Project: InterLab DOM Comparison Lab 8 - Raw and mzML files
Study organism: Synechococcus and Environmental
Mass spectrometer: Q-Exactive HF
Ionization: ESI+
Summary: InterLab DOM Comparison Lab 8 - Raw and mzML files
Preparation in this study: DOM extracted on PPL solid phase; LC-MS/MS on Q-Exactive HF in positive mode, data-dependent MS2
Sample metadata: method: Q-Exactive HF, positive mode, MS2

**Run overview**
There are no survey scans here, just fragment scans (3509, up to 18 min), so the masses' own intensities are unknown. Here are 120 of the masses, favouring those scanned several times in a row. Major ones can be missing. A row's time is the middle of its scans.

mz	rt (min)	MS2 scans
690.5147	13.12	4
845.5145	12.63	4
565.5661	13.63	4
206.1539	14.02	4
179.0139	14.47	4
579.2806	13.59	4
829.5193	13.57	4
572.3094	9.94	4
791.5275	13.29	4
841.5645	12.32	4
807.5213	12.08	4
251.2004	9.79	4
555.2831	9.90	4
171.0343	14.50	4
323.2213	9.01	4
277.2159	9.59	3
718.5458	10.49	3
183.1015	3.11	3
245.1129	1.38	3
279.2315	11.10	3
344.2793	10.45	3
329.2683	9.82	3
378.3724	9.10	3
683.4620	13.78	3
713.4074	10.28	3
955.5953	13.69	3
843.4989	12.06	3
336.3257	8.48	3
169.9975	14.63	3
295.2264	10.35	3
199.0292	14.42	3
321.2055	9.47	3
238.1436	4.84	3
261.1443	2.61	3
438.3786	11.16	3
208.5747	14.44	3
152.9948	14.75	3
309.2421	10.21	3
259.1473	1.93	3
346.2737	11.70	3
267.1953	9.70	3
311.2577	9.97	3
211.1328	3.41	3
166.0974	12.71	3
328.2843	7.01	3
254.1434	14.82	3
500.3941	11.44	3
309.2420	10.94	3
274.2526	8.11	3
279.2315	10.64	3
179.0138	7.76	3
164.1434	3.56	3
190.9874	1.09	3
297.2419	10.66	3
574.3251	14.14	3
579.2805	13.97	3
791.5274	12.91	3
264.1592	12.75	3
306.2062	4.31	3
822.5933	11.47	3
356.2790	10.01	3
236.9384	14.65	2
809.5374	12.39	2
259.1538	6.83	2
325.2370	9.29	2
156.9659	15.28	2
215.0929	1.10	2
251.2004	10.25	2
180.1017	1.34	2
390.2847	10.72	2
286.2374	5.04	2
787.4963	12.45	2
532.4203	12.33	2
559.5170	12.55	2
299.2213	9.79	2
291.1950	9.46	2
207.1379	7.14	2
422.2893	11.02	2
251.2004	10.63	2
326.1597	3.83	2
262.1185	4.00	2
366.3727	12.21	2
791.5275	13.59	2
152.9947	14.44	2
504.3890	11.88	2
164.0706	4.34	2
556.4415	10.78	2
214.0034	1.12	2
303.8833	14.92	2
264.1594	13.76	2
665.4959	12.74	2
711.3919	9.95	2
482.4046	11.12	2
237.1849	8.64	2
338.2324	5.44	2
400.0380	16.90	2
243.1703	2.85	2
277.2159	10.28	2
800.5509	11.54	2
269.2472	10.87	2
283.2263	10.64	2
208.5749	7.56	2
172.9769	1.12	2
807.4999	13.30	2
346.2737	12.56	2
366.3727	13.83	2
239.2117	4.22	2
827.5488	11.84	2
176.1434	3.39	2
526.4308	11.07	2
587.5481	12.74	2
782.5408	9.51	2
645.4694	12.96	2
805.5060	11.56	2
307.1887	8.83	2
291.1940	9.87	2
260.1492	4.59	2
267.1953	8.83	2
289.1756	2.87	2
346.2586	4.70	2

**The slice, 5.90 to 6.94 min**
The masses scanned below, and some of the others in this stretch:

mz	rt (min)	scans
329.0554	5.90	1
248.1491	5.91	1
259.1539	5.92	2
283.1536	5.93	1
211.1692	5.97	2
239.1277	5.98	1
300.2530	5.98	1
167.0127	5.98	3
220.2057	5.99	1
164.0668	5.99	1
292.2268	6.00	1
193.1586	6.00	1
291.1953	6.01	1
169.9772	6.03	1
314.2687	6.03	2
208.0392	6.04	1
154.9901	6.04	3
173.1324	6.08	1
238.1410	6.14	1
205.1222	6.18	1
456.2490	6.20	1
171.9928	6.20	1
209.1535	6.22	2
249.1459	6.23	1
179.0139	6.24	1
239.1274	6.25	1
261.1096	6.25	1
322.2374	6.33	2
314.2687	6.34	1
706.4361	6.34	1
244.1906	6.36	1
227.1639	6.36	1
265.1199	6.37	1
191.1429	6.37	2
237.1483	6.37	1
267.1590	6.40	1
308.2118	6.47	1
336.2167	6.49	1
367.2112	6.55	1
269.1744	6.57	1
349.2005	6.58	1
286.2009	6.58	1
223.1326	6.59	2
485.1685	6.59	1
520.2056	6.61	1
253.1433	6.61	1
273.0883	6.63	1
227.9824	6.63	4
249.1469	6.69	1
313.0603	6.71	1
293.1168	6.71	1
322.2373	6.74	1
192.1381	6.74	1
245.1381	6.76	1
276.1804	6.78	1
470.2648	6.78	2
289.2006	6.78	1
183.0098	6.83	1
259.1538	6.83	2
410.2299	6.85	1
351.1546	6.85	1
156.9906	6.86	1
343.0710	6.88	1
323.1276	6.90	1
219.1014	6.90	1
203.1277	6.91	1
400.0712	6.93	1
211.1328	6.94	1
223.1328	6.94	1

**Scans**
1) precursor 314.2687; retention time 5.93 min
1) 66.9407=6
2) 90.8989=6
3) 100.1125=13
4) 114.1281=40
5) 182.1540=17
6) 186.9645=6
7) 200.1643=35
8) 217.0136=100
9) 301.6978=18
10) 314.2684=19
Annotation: The ion is C18H36NO3+. This scan alone may not settle the call.

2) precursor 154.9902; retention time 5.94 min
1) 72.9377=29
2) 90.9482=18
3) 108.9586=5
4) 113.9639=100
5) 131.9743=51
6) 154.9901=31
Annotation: Reads as inorganic or metal-containing ion. Estimated probability 0.80.

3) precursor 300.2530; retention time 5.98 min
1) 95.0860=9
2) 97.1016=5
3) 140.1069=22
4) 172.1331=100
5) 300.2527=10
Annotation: Assigned ions: 172.1331 C9H18NO2+, 140.1069 C8H14NO+, 97.1016 C7H13+, 95.0860 C7H11+. The ion is C17H34NO3+. Estimated probability 0.95.

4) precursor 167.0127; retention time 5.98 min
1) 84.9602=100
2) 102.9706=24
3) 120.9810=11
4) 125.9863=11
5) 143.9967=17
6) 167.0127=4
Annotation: Reads as inorganic or metal-containing ion. Estimated probability 0.80.

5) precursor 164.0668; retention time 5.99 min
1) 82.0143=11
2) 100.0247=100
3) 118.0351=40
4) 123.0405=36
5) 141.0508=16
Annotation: Likely magnesium adduct ion: MgC6H10N3O+. Estimated probability 0.56.

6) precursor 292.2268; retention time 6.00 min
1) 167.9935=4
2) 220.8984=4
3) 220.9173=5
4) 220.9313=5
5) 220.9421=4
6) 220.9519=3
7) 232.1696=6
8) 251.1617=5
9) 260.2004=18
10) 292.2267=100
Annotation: Precursor loses CH4O to 260.2004. Assigned product ions: 260.2004 C17H26NO+, 232.1696 C15H22NO+. C18H30NO2+; most likely C18H29NO2 as [M+H]+. No structure assigned.

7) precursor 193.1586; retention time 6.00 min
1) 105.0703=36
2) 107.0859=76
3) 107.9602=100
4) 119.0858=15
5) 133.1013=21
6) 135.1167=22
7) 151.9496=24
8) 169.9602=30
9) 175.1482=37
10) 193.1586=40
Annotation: Precursor loses H2O to 175.1482. Assigned product ions: 175.1482 C13H19+, 135.1167 C10H15+, 107.0859 C8H11+, 105.0703 C8H9+. The ion is C13H21O+. Estimated probability 1.00.

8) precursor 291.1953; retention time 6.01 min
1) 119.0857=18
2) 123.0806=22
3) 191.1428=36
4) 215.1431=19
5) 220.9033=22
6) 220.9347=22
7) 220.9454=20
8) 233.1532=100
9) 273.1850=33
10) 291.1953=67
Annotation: Assigned ions: 273.1850 C18H25O2+, 233.1532 C15H21O2+, 191.1428 C13H19O+. The ion is C18H27O3+. Estimated probability 0.99.

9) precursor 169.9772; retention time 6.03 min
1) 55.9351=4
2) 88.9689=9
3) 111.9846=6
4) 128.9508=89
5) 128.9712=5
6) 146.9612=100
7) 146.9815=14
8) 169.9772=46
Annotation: Reads as inorganic or metal-containing ion. Estimated probability 0.80.

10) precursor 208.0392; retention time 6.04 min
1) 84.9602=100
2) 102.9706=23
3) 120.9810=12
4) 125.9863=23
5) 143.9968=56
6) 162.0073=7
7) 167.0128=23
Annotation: Likely calcium adduct ion: CaC7H10N3O2+. Estimated probability 0.60.

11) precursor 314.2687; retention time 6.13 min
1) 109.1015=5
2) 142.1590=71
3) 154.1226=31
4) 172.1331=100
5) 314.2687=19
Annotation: The ion is C18H36NO3+. Estimated probability 0.99.

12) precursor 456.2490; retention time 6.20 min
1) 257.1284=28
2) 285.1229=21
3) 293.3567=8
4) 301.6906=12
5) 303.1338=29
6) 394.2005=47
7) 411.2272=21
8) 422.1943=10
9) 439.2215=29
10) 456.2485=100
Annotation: Peaks explained: 303.1338 C16H19N2O4+, 285.1229 C16H17N2O3+, 257.1284 C15H17N2O2+. The ion is C25H34N3O5+.

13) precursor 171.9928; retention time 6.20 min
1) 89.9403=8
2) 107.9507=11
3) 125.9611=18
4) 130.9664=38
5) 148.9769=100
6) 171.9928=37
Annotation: Reads as inorganic or metal-containing ion. Estimated probability 0.80.

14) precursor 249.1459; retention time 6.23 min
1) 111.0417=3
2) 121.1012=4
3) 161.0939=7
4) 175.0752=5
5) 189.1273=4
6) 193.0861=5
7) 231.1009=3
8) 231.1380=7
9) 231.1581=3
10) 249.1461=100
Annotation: The ion is C13H22NaO3+. This ion alone may not settle the call.

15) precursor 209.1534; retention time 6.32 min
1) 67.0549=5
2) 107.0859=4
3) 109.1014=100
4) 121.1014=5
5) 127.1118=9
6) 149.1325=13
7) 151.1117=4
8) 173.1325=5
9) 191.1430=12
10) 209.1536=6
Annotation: Assigned ions: 149.1325 C11H17+, 109.1014 C8H13+. The ion is C13H21O2+. Estimated probability 1.00.

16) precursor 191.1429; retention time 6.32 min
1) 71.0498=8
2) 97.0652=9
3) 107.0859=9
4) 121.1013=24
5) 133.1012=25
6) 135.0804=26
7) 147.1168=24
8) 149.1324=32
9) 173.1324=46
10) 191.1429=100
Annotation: Peaks explained: 173.1324 C13H17+, 149.1324 C11H17+, 147.1168 C11H15+, 135.0804 C9H11O+, 133.1012 C10H13+, 121.1013 C9H13+. The ion is C13H19O+. Estimated probability 1.00.

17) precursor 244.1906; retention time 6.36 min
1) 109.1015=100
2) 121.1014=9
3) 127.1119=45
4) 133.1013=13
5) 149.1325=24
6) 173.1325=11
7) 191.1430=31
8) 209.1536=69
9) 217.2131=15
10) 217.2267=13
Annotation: Fragment formulas: 209.1536 C13H21O2+, 109.1015 C8H13+. C13H26NO3+; most likely C13H22O3 as [M+NH4]+. No structure assigned. Estimated probability 0.97.

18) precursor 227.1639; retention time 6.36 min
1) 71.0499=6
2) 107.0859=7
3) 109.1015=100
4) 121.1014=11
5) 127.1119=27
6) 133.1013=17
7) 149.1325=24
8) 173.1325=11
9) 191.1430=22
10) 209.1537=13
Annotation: Appears at about the same time as scan 17, and together they fit one molecule, C13H22O3, as [M+NH4]+ there and [M+H]+ here. The ion is then C13H23O3+.

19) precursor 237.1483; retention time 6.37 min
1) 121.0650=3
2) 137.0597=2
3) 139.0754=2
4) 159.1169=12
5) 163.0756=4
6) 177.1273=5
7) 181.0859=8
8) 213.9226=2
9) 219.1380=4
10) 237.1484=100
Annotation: Fragments: 219.1380 C14H19O2+, 181.0859 C10H13O3+, 177.1273 C12H17O+, 159.1169 C12H15+. The ion is C14H21O3+. Estimated probability 1.00.

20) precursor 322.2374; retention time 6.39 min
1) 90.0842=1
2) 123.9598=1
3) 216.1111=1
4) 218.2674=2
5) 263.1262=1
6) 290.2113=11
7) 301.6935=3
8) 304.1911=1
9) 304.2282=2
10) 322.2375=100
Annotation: Fragment formulas: 304.2282 C19H30NO2+, 290.2113 C18H28NO2+. The ion is C19H32NO3+. Estimated probability 0.99.

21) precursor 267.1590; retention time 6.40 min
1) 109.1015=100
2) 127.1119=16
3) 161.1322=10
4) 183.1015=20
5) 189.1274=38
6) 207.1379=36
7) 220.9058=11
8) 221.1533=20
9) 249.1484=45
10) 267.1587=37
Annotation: Fragment formulas: 249.1484 C15H21O3+, 109.1015 C8H13+. The ion is C15H23O4+. Estimated probability 1.00.

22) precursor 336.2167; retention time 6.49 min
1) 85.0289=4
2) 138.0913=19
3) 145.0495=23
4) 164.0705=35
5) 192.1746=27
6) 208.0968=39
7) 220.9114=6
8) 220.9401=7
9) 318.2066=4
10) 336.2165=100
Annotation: Assigned product ions: 208.0968 C11H14NO3+, 192.1746 C13H22N+, 164.0705 C9H10NO2+, 145.0495 C6H9O4+. C19H30NO4+; most likely C19H29NO4 as [M+H]+. No structure assigned. Estimated probability 0.85.

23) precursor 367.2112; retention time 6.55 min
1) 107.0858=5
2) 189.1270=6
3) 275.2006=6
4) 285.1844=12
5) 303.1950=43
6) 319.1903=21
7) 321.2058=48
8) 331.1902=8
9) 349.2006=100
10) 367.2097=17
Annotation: Assigned product ions: 349.2006 C20H29O5+, 331.1902 C20H27O4+, 321.2058 C19H29O4+, 319.1903 C19H27O4+, 275.2006 C18H27O2+, 189.1270 C13H17O+. C20H31O6+; most likely C20H30O6 as [M+H]+. No structure assigned. Estimated probability 0.91.

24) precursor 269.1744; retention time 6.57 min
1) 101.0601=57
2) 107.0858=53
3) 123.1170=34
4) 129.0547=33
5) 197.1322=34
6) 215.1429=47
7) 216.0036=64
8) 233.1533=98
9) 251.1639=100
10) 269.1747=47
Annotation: Peaks explained: 251.1639 C15H23O3+, 233.1533 C15H21O2+. The ion is C15H25O4+. Estimated probability 1.00.

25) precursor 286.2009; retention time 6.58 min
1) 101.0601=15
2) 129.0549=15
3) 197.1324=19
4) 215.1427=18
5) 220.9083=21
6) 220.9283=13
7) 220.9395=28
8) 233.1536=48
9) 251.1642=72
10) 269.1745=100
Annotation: Peaks explained: 269.1745 C15H25O4+, 251.1642 C15H23O3+, 233.1536 C15H21O2+. The ion is C15H28NO4+. Estimated probability 1.00.

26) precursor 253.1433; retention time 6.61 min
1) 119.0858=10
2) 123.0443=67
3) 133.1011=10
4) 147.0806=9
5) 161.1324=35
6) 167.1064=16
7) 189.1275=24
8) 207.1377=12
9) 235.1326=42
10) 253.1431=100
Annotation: Assigned product ions: 235.1326 C14H19O3+, 189.1275 C13H17O+, 161.1324 C12H17+, 123.0443 C7H7O2+. C14H21O4+; most likely C14H20O4 as [M+H]+. No structure assigned. Estimated probability 0.79.

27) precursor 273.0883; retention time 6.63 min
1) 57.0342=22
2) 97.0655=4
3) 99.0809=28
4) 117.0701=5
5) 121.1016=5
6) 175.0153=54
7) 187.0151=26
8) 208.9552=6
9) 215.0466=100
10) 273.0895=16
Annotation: Tentative composition C12H18O5P+. This scan alone may not settle the call. Estimated probability 0.76.

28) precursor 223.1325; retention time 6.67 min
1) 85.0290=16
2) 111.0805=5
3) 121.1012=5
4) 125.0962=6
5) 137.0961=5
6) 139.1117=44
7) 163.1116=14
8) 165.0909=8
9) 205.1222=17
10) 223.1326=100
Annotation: Assigned product ions: 205.1222 C13H17O2+, 165.0909 C10H13O2+, 163.1116 C11H15O+, 139.1117 C9H15O+, 125.0962 C8H13O+, 85.0290 C4H5O2+. The ion is C13H19O3+. Estimated probability 1.00.

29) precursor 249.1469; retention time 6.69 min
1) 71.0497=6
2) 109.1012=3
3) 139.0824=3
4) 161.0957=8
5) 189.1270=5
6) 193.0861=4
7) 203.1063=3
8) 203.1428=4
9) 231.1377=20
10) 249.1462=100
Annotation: Precursor loses H2O to 231.1377, CH2O2 to 203.1428, C2H6O to 203.1063, C2H4O2 to 189.1270. Small ions: 109.1012 C8H13+, 71.0497 C4H7O+. No formula scored well. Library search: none.

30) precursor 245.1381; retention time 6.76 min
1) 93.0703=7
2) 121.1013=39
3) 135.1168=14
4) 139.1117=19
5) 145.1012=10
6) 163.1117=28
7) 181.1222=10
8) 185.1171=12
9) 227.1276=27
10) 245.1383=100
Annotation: Fragments: 227.1276 C12H19O4+, 163.1117 C11H15O+, 139.1117 C9H15O+, 121.1013 C9H13+. The ion is C12H21O5+. Estimated probability 1.00.

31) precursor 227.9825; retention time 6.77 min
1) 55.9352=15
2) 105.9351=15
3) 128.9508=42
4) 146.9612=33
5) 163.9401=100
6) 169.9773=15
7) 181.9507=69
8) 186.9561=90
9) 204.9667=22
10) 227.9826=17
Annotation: Reads as inorganic or metal-containing ion. Estimated probability 0.80.

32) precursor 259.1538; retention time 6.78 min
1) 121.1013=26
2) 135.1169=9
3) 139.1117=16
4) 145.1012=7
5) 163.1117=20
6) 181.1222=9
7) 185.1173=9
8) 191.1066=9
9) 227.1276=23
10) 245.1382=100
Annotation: Assigned product ions: 245.1382 C12H21O5+, 227.1276 C12H19O4+, 163.1117 C11H15O+, 121.1013 C9H13+. The ion is C13H23O5+. Estimated probability 0.98.

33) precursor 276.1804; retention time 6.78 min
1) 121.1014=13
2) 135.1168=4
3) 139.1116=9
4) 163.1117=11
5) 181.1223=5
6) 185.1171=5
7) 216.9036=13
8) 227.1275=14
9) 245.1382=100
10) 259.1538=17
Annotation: Fragment formulas: 259.1538 C13H23O5+, 245.1382 C12H21O5+. The ion is C13H26NO5+. Estimated probability 1.00.

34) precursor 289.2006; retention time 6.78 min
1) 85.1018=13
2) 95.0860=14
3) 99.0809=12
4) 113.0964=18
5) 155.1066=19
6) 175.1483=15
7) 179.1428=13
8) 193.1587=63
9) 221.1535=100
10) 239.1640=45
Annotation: Peaks explained: 221.1535 C14H21O2+, 193.1587 C13H21O+. C15H29O5+; most likely C15H28O5 as [M+H]+. No structure assigned. Estimated probability 0.98.

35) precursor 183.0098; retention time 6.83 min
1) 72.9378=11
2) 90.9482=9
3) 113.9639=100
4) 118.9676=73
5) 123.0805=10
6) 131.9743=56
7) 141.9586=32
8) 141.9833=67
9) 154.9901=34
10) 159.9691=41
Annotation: Reads as inorganic or metal-containing ion. Estimated probability 0.80.

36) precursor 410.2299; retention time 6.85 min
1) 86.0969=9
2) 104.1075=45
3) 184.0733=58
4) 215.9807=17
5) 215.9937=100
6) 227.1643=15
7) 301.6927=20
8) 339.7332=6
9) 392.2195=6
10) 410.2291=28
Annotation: Fragment formulas: 227.1643 C13H23O3+, 184.0733 C5H15NO4P+, 104.1075 C5H14NO+. lysophosphatidylcholine; LPC 10:1; C18H36NO7P; [M+H]+. The chain is known only by its carbons and double bonds.

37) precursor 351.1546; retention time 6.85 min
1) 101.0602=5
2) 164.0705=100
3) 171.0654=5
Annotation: Peaks explained: 171.0654 C8H11O4+, 164.0705 C9H10NO2+. Tentative composition C17H23N2O6+. Estimated probability 0.58.

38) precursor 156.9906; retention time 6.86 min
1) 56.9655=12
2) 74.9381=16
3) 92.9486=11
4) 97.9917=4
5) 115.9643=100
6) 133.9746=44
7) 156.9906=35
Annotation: Reads as inorganic or metal-containing ion. Estimated probability 0.80.

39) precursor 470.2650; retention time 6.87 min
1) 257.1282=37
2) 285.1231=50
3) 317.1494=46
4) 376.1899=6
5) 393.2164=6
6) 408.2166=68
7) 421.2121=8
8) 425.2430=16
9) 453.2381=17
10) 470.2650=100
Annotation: Peaks explained: 408.2166 C25H30NO4+, 317.1494 C17H21N2O4+, 285.1231 C16H17N2O3+, 257.1282 C15H17N2O2+. The ion is C26H36N3O5+. Estimated probability 0.92.

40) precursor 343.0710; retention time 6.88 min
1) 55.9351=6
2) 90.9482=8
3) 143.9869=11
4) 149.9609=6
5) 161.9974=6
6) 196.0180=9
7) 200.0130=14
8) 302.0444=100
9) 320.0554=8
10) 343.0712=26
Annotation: Likely iron adduct ion: FeC13H21NO6+. Estimated probability 0.86.

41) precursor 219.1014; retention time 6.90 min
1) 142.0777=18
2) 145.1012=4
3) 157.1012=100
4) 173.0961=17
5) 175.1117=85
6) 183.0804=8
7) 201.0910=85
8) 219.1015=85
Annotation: Fragment formulas: 201.0910 C13H13O2+, 175.1117 C12H15O+, 173.0961 C12H13O+, 157.1012 C12H13+. C13H15O3+; most likely C13H14O3 as [M+H]+. No structure assigned. Estimated probability 0.71.

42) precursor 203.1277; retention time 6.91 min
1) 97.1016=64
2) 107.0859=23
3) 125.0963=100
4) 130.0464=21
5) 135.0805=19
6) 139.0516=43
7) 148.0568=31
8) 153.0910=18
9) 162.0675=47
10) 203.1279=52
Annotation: Tentatively COC(=O)CCCCCCCC(=O)O or a related isomer (C10H18O4, [M+H]+). Estimated probability 0.51.
Structure candidates for C10H18O4 [M+H]+, most likely first:
- COC(=O)CCCCCCCC(=O)O, p=34%
- Sebacic acid, O=C(O)CCCCCCCCC(=O)O, p=10%
- not listed, p=56%

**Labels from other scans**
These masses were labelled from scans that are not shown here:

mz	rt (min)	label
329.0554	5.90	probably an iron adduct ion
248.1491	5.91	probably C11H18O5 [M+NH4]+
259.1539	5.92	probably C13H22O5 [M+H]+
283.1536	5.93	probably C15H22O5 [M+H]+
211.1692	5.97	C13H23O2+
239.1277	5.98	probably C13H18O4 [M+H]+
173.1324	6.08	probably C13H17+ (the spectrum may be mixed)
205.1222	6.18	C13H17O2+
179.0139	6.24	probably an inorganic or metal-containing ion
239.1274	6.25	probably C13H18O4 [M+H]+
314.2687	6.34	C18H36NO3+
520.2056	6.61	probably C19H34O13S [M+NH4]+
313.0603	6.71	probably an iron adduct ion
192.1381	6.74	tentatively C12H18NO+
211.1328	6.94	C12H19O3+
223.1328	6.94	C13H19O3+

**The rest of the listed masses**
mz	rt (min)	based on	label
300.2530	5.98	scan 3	C17H34NO3+
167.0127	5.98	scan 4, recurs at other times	probably an inorganic or metal-containing ion (perhaps background, or a peak's tail)
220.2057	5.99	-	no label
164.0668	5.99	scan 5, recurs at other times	probably a magnesium adduct ion (perhaps background, or a peak's tail)
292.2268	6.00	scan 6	probably C18H29NO2 [M+H]+
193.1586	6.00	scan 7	C13H21O+
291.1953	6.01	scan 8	C18H27O3+
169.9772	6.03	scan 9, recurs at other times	probably an inorganic or metal-containing ion (perhaps background, or a peak's tail)
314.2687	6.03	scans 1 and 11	probably C18H36NO3+
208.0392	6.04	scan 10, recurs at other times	probably a calcium adduct ion (perhaps background, or a peak's tail)
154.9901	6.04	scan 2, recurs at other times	probably an inorganic or metal-containing ion (perhaps background, or a peak's tail)
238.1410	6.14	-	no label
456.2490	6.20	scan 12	probably C25H34N3O5+
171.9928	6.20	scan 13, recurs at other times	probably an inorganic or metal-containing ion (perhaps background, or a peak's tail)
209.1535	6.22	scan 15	C13H21O2+
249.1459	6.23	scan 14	probably C13H22NaO3+
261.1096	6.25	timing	probably [M+Na]+ of the molecule that gives 239.1274 (C13H18O4)
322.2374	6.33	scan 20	C19H32NO3+
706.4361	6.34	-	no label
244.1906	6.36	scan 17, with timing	probably [M+NH4]+ of the molecule that gives 227.1639 (C13H22O3)
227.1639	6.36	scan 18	probably C13H22O3 [M+H]+
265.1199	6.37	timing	probably [M+K]+ of the molecule that gives 227.1639 (C13H22O3)
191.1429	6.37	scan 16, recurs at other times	C13H19O+ (perhaps background, or a peak's tail)
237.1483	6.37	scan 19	C14H21O3+
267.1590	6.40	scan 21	C15H23O4+
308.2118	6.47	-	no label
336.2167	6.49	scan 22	probably C19H29NO4 [M+H]+
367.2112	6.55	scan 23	probably C20H30O6 [M+H]+
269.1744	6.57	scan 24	C15H25O4+
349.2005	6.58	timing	probably [M+H-H2O]+ of the molecule that gives 367.2112 (C20H30O6)
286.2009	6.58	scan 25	C15H28NO4+
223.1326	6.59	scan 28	C13H19O3+
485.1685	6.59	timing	probably [M+H-H2O]+ of the molecule that gives 520.2056 (C19H34O13S)
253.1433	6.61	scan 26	probably C14H20O4 [M+H]+
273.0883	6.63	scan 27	tentatively C12H18O5P+
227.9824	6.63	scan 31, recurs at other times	probably an inorganic or metal-containing ion (perhaps background, or a peak's tail)
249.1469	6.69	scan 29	no label
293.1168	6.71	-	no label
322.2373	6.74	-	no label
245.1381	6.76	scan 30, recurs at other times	C12H21O5+ (perhaps background, or a peak's tail)
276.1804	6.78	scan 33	C13H26NO5+
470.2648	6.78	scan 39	C26H36N3O5+
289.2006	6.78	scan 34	probably C15H28O5 [M+H]+
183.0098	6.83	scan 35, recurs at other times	probably an inorganic or metal-containing ion (perhaps background, or a peak's tail)
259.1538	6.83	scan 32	C13H23O5+
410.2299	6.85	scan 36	LPC 10:1, C18H36NO7P [M+H]+
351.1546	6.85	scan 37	tentatively C17H23N2O6+
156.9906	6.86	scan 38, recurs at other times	probably an inorganic or metal-containing ion (perhaps background, or a peak's tail)
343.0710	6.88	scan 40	probably an iron adduct ion
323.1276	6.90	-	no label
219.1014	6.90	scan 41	probably C13H14O3 [M+H]+
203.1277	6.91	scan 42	tentatively COC(=O)CCCCCCCC(=O)O or an isomer, C10H18O4 [M+H]+
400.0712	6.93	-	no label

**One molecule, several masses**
- At 6.25 min, 2 masses probably come from one molecule, C13H18O4: 239.1274 [M+H]+ and 261.1096 [M+Na]+.
- At 6.36 min, 3 masses probably come from one molecule, C13H22O3: 227.1639 [M+H]+, 244.1906 [M+NH4]+ and 265.1199 [M+K]+.
- At 6.55 min, 2 masses probably come from one molecule, C20H30O6: 367.2112 [M+H]+ and 349.2005 [M+H-H2O]+.
- At 6.61 min, 2 masses probably come from one molecule, C19H34O13S: 520.2056 [M+NH4]+ and 485.1685 [M+H-H2O]+.